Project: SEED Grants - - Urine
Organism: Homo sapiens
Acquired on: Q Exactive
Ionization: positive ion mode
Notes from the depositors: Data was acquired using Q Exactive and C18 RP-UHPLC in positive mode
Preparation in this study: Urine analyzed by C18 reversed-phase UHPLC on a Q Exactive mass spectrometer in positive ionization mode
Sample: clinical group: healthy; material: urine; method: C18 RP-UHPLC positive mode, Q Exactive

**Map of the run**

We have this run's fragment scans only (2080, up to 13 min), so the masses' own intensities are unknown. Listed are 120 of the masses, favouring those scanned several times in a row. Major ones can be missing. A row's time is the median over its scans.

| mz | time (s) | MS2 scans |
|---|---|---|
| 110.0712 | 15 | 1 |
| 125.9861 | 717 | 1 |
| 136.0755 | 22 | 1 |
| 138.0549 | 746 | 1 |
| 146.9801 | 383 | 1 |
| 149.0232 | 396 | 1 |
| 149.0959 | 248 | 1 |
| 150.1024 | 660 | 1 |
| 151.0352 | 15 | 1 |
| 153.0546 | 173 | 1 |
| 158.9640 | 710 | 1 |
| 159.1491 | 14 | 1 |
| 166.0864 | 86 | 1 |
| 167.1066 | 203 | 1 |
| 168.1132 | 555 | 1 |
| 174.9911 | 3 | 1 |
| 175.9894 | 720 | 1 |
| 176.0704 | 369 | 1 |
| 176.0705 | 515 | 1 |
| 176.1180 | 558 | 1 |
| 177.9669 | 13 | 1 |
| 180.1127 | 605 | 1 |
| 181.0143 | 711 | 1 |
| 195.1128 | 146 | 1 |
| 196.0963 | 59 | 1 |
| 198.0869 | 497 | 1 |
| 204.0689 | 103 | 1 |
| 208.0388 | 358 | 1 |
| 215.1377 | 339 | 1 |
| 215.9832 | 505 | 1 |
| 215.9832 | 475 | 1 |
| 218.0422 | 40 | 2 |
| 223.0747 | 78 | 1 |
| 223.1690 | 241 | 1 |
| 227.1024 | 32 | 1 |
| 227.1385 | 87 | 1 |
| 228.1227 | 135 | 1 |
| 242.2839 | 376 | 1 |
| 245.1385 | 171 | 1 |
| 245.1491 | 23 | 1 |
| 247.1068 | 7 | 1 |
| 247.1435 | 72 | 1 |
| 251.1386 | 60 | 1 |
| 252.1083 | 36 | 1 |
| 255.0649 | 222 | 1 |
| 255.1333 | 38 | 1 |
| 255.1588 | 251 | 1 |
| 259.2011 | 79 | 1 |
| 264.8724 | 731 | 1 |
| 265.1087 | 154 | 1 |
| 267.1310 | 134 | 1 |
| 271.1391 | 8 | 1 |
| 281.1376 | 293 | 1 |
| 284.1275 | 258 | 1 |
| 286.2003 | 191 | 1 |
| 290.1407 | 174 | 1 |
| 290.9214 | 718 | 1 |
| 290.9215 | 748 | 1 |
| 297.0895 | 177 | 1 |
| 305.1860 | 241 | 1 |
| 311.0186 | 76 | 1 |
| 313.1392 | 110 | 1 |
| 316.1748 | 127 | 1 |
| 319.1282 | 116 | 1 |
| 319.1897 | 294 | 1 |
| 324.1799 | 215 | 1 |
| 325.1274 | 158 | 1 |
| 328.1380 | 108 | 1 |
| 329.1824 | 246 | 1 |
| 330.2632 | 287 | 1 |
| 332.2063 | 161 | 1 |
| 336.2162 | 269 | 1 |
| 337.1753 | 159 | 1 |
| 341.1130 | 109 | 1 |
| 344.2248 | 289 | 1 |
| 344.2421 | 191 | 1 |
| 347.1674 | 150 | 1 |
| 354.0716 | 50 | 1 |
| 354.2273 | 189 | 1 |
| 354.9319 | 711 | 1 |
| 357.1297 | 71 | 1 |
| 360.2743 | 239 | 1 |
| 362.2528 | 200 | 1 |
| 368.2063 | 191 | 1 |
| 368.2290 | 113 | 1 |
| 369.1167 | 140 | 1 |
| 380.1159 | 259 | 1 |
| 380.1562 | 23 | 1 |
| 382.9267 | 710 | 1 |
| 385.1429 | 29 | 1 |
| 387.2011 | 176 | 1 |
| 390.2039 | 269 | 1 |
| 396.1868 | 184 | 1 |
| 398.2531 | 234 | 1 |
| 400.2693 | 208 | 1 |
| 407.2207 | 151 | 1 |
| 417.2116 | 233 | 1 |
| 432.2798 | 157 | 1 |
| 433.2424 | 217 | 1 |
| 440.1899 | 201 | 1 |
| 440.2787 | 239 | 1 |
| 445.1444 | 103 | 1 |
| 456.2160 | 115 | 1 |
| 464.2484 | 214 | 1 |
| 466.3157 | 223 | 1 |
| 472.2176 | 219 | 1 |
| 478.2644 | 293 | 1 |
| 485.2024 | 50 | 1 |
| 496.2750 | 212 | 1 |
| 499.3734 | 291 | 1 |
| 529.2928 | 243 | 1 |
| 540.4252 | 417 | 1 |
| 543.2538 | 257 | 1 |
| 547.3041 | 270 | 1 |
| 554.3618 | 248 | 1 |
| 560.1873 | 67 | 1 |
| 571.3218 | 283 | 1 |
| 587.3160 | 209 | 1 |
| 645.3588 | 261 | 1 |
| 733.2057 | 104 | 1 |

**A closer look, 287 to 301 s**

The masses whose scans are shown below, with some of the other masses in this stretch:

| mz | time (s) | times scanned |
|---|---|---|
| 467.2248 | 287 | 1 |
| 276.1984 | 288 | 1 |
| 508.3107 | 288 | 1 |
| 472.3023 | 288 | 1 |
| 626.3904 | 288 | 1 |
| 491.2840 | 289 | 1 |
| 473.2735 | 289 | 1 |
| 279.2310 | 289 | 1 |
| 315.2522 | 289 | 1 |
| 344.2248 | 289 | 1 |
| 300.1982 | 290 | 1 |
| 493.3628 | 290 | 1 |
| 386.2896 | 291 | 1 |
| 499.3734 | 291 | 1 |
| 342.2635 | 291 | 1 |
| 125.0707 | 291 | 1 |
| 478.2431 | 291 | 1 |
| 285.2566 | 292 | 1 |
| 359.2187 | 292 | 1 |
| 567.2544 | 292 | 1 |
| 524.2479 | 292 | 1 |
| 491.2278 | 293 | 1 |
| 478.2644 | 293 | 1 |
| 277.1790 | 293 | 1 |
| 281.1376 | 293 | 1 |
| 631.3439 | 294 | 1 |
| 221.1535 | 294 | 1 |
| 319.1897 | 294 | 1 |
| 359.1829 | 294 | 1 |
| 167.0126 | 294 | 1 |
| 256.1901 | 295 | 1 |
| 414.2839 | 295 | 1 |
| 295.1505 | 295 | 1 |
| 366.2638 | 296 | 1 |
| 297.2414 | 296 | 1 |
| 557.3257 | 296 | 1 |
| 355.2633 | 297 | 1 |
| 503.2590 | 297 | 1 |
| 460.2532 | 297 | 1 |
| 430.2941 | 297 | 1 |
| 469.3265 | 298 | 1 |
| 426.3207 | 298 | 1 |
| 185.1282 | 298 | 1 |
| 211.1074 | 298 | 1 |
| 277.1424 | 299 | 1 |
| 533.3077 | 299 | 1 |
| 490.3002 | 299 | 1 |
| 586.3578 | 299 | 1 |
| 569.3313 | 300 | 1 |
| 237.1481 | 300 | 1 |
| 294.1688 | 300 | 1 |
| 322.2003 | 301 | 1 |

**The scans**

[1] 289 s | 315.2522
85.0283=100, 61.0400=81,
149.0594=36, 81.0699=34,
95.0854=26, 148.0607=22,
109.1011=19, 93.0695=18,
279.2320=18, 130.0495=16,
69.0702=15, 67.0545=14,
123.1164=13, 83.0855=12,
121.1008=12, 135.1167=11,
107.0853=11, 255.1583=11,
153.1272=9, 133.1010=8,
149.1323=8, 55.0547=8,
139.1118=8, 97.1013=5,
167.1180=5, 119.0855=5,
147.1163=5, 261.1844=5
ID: Neutral losses: 2 H2O to 279.2320. Assigned product ions: 279.2320 C18H31O2+, 109.1011 C8H13+, 95.0854 C7H11+, 93.0695 C7H9+, 85.0283 C4H5O2+, 81.0699 C6H9+. C18H35O4+; most likely C18H34O4 as [M+H]+. No structure assigned.

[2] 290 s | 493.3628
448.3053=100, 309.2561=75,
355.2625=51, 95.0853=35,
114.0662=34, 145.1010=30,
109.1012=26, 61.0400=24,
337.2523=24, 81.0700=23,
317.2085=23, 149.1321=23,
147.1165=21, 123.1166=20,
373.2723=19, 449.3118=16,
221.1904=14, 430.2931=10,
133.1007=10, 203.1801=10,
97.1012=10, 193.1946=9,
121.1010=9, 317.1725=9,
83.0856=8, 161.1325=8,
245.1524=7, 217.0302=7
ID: Neutral losses: C2H7N to 448.3053. Small ions: 145.1010 C11H13+, 114.0662 C4H8N3O+, 109.1012 C8H13+, 95.0853 C7H11+, 81.0700 C6H9+. No confident formula. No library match.

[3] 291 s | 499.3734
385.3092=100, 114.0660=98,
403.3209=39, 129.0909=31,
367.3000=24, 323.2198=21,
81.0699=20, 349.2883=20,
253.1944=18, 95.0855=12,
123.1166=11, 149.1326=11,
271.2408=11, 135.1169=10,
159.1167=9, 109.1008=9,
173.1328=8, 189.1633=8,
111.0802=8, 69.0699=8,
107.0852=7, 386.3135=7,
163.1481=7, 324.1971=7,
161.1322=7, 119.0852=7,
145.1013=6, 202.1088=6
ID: Small ions: 129.0909 C7H13O2+, 123.1166 C9H15+, 114.0660 C4H8N3O+, 95.0855 C7H11+, 81.0699 C6H9+. No confident formula. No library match.

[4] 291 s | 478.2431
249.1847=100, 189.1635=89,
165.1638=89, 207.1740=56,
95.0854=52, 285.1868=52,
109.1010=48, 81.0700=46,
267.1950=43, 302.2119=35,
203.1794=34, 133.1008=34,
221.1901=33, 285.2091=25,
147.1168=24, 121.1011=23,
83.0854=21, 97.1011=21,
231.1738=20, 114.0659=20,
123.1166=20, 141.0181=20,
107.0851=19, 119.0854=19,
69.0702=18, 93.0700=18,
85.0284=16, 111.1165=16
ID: Neutral losses: C6H8O6 to 302.2119. Ion formula probably C25H36NO8+. This ion alone may not settle the call.

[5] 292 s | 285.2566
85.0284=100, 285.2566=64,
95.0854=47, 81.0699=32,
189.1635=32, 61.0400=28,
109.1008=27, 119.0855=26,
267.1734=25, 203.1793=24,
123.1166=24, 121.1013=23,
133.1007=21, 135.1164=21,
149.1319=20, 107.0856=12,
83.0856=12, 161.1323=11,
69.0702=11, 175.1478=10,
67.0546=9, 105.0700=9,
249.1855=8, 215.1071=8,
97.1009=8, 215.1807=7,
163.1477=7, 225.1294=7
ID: Assigned product ions: 189.1635 C14H21+, 109.1008 C8H13+, 95.0854 C7H11+, 81.0699 C6H9+. Composition C21H33+; not identified further.
Structure candidates, most likely first: 13% pregnanediol, CC(O)C1CCC2C3CCC4CC(O)CCC4(C)C3CCC12C as [M+H-2H2O]+; 3% CC=C1CCC2C3CCC4CC(O)CCC4(C)C3CCC12C as [M+H-H2O]+; 84% something else

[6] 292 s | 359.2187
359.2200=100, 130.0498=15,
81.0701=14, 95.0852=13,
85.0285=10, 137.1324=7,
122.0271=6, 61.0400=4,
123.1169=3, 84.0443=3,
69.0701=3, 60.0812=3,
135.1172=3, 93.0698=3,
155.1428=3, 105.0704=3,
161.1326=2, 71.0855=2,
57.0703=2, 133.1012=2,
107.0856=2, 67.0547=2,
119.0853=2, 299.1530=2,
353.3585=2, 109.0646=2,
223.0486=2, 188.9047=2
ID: Ion formula probably C20H32NaO4+. This ion alone may not settle the call.

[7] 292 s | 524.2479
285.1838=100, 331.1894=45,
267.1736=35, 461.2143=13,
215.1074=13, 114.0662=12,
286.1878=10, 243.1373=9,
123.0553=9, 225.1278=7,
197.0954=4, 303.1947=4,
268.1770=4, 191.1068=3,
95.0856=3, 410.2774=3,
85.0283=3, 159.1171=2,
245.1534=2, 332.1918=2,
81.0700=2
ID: C26H38NO10+; most likely C26H34O10 as [M+NH4]+. No structure assigned. Class: Prenol lipids.

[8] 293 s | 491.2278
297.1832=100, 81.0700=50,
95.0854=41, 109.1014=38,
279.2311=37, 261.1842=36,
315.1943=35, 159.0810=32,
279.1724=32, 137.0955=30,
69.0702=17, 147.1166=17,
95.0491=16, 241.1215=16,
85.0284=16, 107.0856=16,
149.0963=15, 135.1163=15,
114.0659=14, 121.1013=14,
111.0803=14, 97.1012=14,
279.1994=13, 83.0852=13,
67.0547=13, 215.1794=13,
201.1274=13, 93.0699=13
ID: Fragment formulas: 95.0854 C7H11+, 81.0700 C6H9+. C26H35O9+; most likely C26H34O9 as [M+H]+. No structure assigned.
Structure candidates for C26H34O9 [M+H]+, most likely first: 33% 4-Ketoretinoic acid glucuronide, CC(C=CC1=C(C)C(=O)CCC1(C)C)=CC=CC(C)=CC(=O)OC1OC(C(=O)O)C(O)C(O)C1O; 11% 4-Oxo-9-cis-retinoyl-beta-glucuronide, CC(C=CC1=C(C)CCC(=O)C1(C)C)=CC=CC(C)=CC(=O)OC1OC(C(=O)O)C(O)C(O)C1O; 56% something else

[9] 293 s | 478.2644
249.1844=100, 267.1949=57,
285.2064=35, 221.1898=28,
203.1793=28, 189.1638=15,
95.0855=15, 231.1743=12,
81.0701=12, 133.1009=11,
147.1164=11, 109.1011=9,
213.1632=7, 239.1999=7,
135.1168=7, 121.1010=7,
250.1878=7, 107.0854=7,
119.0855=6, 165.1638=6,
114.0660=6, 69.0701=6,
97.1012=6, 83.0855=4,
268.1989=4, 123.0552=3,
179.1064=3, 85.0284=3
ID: Fragments: 285.2064 C16H29O4+, 267.1949 C16H27O3+, 249.1844 C16H25O2+, 221.1898 C15H25O+. C22H40NO10+; most likely C22H36O10 as [M+NH4]+. No structure assigned.

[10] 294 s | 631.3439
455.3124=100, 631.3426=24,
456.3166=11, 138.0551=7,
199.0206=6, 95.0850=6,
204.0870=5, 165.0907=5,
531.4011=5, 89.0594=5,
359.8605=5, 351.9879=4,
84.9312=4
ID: Neutral losses: C6H8O6 to 455.3124. Assigned ions: 455.3124 C27H44NaO4+, 199.0206 C6H8NaO6+, 95.0850 C7H11+. C33H52NaO10+; most likely C33H52O10 as [M+Na]+. No structure assigned. Class: Steroids and steroid derivatives.

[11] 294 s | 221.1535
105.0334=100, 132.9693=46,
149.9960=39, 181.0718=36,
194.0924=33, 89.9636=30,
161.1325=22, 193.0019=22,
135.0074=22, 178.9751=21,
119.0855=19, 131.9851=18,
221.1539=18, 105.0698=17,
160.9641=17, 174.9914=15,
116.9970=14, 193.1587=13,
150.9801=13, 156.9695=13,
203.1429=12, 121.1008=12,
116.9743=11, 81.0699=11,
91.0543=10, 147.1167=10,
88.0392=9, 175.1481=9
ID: Neutral losses: H2O to 203.1429, CO to 193.1587, C2H4O2 to 161.1325. Peaks explained: 161.1325 C12H17+, 119.0855 C9H11+, 105.0698 C8H9+, 105.0334 C7H5O+. Ion formula probably C14H21O2+. Much of the strong signal is not assigned to this ion.

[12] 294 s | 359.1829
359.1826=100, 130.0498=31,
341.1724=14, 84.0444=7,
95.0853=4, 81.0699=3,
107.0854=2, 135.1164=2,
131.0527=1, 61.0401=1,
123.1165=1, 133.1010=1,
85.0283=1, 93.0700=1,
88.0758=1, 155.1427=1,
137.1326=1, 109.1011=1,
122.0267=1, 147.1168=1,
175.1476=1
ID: Neutral losses: H2O to 341.1724. Ion formula probably C19H28NaO5+. A better scan would help confirm this.

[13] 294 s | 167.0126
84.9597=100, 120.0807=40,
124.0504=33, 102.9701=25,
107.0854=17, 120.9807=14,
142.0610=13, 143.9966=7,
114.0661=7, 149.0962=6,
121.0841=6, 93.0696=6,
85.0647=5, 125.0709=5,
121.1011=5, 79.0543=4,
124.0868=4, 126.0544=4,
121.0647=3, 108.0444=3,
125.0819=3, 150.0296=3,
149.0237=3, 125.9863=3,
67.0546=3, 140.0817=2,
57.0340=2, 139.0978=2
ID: Likely inorganic or metal-containing ion. A better scan would help confirm this.

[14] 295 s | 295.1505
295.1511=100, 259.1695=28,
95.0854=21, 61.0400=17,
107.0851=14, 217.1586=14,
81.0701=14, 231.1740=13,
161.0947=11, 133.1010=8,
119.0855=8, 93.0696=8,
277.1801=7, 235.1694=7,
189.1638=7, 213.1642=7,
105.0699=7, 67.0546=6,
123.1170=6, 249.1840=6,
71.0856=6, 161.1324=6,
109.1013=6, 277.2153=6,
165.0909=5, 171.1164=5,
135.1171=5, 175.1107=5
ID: Small ions: 133.1010 C10H13+, 119.0855 C9H11+, 107.0851 C8H11+, 95.0854 C7H11+, 81.0701 C6H9+. No confident formula. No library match.

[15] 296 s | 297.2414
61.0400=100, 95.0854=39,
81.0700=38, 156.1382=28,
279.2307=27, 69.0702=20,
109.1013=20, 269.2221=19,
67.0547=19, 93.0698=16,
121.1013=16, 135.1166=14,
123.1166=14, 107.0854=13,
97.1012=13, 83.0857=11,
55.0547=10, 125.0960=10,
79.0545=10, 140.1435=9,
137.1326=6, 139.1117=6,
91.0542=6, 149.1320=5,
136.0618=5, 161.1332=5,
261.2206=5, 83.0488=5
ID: Neutral losses: H2O to 279.2307. Assigned product ions: 279.2307 C18H31O2+, 95.0854 C7H11+, 81.0700 C6H9+, 69.0702 C5H9+. Ion formula probably C18H33O3+.

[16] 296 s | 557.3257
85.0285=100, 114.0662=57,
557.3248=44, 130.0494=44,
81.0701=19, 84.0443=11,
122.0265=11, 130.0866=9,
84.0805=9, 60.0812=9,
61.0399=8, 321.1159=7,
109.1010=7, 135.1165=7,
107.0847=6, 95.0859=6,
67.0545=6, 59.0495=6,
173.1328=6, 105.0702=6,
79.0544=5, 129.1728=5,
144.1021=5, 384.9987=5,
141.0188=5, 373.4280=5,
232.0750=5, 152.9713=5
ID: Small ions: 130.0494 C5H8NO3+, 114.0662 C4H8N3O+, 85.0285 C4H5O2+, 84.0443 C4H6NO+, 81.0701 C6H9+. Often a marker: 85.0285 (the acylcarnitine marker); isomers are possible. No confident formula. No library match.

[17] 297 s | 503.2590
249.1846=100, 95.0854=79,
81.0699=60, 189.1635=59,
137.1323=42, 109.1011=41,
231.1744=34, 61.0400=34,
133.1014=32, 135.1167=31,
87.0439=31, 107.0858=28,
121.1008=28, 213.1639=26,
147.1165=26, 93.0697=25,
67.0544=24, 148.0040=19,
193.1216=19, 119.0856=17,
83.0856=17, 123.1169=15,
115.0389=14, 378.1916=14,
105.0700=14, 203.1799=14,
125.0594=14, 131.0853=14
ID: Ion formula probably C26H40NaO8+. A better scan would help confirm this.

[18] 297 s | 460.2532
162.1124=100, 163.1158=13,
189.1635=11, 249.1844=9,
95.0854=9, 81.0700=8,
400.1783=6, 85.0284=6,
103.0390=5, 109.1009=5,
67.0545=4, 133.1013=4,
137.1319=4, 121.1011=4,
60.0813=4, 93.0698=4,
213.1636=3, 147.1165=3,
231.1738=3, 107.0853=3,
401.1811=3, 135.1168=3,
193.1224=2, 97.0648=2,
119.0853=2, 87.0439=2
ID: Composition C22H38NO9+; not identified further. A better scan would help confirm this.

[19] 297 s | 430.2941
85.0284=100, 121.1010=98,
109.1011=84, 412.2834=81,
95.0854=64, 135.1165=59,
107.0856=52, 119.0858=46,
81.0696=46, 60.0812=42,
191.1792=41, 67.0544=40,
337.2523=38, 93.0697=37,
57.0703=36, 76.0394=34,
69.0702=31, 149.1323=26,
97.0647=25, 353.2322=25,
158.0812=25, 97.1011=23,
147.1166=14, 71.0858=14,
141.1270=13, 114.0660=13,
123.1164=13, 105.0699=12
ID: Neutral losses: H2O to 412.2834. [M+H-2H2O]+ of C26H43NO6; a weak lead is glycohyocholic acid, CC(CCC(=O)NCC(=O)O)C1CCC2C3C(O)C(O)C4CC(O)CCC4(C)C3CCC12C or something close to it. Class: Steroids and steroid derivatives. A better scan would help confirm this.
Structure candidates for C26H43NO6 [M+H-2H2O]+, most likely first: 7% glycohyocholic acid, CC(CCC(=O)NCC(=O)O)C1CCC2C3C(O)C(O)C4CC(O)CCC4(C)C3CCC12C; 6% glycocholic acid, CC(CCC(=O)NCC(=O)O)C1CCC2C3C(O)CC4CC(O)CCC4(C)C3CC(O)C12C; 3% CC(CCC(=O)NCC(=O)O)C1CCC2C3(O)CCC4CC(O)CCC4(C)C3CC(O)C12C; 84% something else

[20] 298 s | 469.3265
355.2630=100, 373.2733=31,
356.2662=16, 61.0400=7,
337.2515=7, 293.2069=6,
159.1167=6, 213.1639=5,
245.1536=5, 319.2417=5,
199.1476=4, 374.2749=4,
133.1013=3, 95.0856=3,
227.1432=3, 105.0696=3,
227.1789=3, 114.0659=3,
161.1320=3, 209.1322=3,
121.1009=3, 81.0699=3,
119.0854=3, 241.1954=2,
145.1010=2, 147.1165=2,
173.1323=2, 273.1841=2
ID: Assigned ions: 373.2733 C24H37O3+, 355.2630 C24H35O2+, 337.2515 C24H33O+. C25H45N2O6+; most likely C25H41NO6 as [M+NH4]+. No structure assigned.
Structure candidates for C25H41NO6 [M+NH4]+, most likely first: 22% CC(CCC(=O)O)C1CCC2C3C(O)CC4CC(OC(N)=O)CCC4(C)C3CC(O)C12C (in silico); 78% something else

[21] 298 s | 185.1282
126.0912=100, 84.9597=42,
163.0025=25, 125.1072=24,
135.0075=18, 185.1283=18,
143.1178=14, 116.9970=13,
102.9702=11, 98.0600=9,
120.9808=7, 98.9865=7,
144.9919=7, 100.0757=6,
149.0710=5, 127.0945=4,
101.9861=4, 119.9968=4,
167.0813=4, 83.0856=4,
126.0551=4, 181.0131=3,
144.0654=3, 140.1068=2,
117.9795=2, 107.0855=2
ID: Neutral losses: C2H2O to 143.1178, C2H4O2 to 125.1072. Assigned product ions: 126.0912 C7H12NO+, 125.1072 C7H13N2+. C9H17N2O2+; most likely C9H16N2O2 as [M+H]+. No structure assigned.
Structure candidates for C9H16N2O2 [M+H]+, most likely first: 46% N-[3-(2-oxopyrrolidin-1-yl)propyl]acetamide, CC(=O)NCCCN1CCCC1=O; 54% something else

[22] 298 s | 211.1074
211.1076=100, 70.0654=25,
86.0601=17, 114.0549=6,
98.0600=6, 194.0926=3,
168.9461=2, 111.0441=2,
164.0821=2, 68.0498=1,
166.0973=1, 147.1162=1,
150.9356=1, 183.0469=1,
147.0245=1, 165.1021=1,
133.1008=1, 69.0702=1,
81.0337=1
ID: Assigned ions: 114.0549 C5H8NO2+, 111.0441 C6H7O2+, 98.0600 C5H8NO+, 86.0601 C4H8NO+, 70.0654 C4H8N+. [M+H]+ of C10H14N2O3; a weak lead is Cyclic-Pro-hyp, O=C1C2CC(O)CN2C(=O)C2CCCN12 or something close to it. Class: Carboxylic acids and derivatives.

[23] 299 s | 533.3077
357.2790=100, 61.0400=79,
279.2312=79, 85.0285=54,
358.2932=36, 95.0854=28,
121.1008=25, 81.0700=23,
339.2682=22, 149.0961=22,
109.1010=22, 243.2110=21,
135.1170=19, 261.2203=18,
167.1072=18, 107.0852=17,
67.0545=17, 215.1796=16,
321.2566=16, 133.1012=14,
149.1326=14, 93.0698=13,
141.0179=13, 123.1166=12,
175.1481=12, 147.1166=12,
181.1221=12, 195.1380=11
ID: Small ions: 149.0961 C10H13O+, 121.1008 C9H13+, 95.0854 C7H11+, 85.0285 C4H5O2+, 81.0700 C6H9+. Ranked ion formulas (unconfirmed): C25H45N2O10+ 0.13. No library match.

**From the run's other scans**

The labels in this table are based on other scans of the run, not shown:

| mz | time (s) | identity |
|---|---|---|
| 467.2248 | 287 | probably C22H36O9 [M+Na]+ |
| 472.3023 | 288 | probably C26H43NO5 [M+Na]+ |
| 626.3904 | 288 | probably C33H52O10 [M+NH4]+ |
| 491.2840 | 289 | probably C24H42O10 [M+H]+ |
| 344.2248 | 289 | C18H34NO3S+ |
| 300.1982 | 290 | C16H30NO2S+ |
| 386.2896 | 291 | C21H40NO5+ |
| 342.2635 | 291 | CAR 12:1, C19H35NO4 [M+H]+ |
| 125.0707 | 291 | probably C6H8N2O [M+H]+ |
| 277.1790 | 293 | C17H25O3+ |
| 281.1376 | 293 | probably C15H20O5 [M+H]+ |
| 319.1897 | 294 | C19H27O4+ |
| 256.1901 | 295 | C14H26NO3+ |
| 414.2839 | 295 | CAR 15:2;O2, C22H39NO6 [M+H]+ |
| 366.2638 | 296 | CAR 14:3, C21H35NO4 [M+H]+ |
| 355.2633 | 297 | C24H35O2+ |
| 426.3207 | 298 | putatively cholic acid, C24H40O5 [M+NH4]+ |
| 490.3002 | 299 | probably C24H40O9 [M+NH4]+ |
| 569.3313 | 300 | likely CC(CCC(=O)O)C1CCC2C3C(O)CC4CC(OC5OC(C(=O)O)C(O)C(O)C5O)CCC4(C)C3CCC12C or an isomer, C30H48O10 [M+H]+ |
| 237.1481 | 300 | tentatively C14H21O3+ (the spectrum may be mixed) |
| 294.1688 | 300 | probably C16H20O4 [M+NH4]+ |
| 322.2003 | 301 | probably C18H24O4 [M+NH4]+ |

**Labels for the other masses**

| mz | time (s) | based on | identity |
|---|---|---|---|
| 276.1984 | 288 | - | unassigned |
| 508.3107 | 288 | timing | probably [M+NH4]+ of the molecule that gives 491.2840 (C24H42O10) |
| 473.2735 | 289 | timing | probably [M+H-H2O]+ of the molecule that gives 491.2840 (C24H42O10) |
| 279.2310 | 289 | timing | probably [M+H-2H2O]+ of the molecule that gives 315.2522 (C18H34O4) |
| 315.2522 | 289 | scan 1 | probably C18H34O4 [M+H]+ |
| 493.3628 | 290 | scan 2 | unassigned |
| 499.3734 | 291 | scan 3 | unassigned |
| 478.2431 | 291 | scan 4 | tentatively C25H36NO8+ |
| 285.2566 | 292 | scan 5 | C21H33+ |
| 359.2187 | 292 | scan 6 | tentatively C20H32NaO4+ |
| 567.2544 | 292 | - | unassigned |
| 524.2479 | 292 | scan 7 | probably C26H34O10 [M+NH4]+ |
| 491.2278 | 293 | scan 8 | probably C26H34O9 [M+H]+ |
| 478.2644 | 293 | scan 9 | probably C22H36O10 [M+NH4]+ |
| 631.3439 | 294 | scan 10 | probably C33H52O10 [M+Na]+ |
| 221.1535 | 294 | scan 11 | tentatively C14H21O2+ (the spectrum may be mixed) |
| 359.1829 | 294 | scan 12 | tentatively C19H28NaO5+ |
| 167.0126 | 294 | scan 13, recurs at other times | probably an inorganic or metal-containing ion (perhaps background, or a peak's tail) |
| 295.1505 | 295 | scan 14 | unassigned |
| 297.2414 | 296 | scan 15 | tentatively C18H33O3+ |
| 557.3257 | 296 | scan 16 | unassigned |
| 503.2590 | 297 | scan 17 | tentatively C26H40NaO8+ |
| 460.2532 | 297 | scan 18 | probably C22H38NO9+ |
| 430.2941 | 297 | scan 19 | tentatively glycohyocholic acid or an isomer, C26H43NO6 [M+H-2H2O]+ |
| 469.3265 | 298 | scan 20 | probably C25H41NO6 [M+NH4]+ |
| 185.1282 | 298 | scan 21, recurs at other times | probably C9H16N2O2 [M+H]+ (perhaps background, or a peak's tail) |
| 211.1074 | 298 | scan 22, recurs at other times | tentatively Cyclic-Pro-hyp or an isomer, C10H14N2O3 [M+H]+ (perhaps background, or a peak's tail) |
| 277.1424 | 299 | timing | probably [M+H]+ of the molecule that gives 294.1688 (C16H20O4) |
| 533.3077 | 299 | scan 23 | unassigned |
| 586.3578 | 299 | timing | probably [M+NH4]+ of the molecule that gives 569.3313 (C30H48O10) |

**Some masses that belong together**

- At 289 s, 3 masses probably come from one molecule, C24H42O10: 491.2840 [M+H]+, 508.3107 [M+NH4]+ and 473.2735 [M+H-H2O]+.
- At 289 s, 2 masses probably come from one molecule, C18H34O4: 315.2522 [M+H]+ and 279.2310 [M+H-2H2O]+.
- At 300 s, 2 masses probably come from one molecule, likely CC(CCC(=O)O)C1CCC2C3C(O)CC4CC(OC5OC(C(=O)O)C(O)C(O)C5O)CCC4(C)C3CCC12C or an isomer (C30H48O10): 569.3313 [M+H]+ and 586.3578 [M+NH4]+.
- At 300 s, 2 masses probably come from one molecule, C16H20O4: 294.1688 [M+NH4]+ and 277.1424 [M+H]+.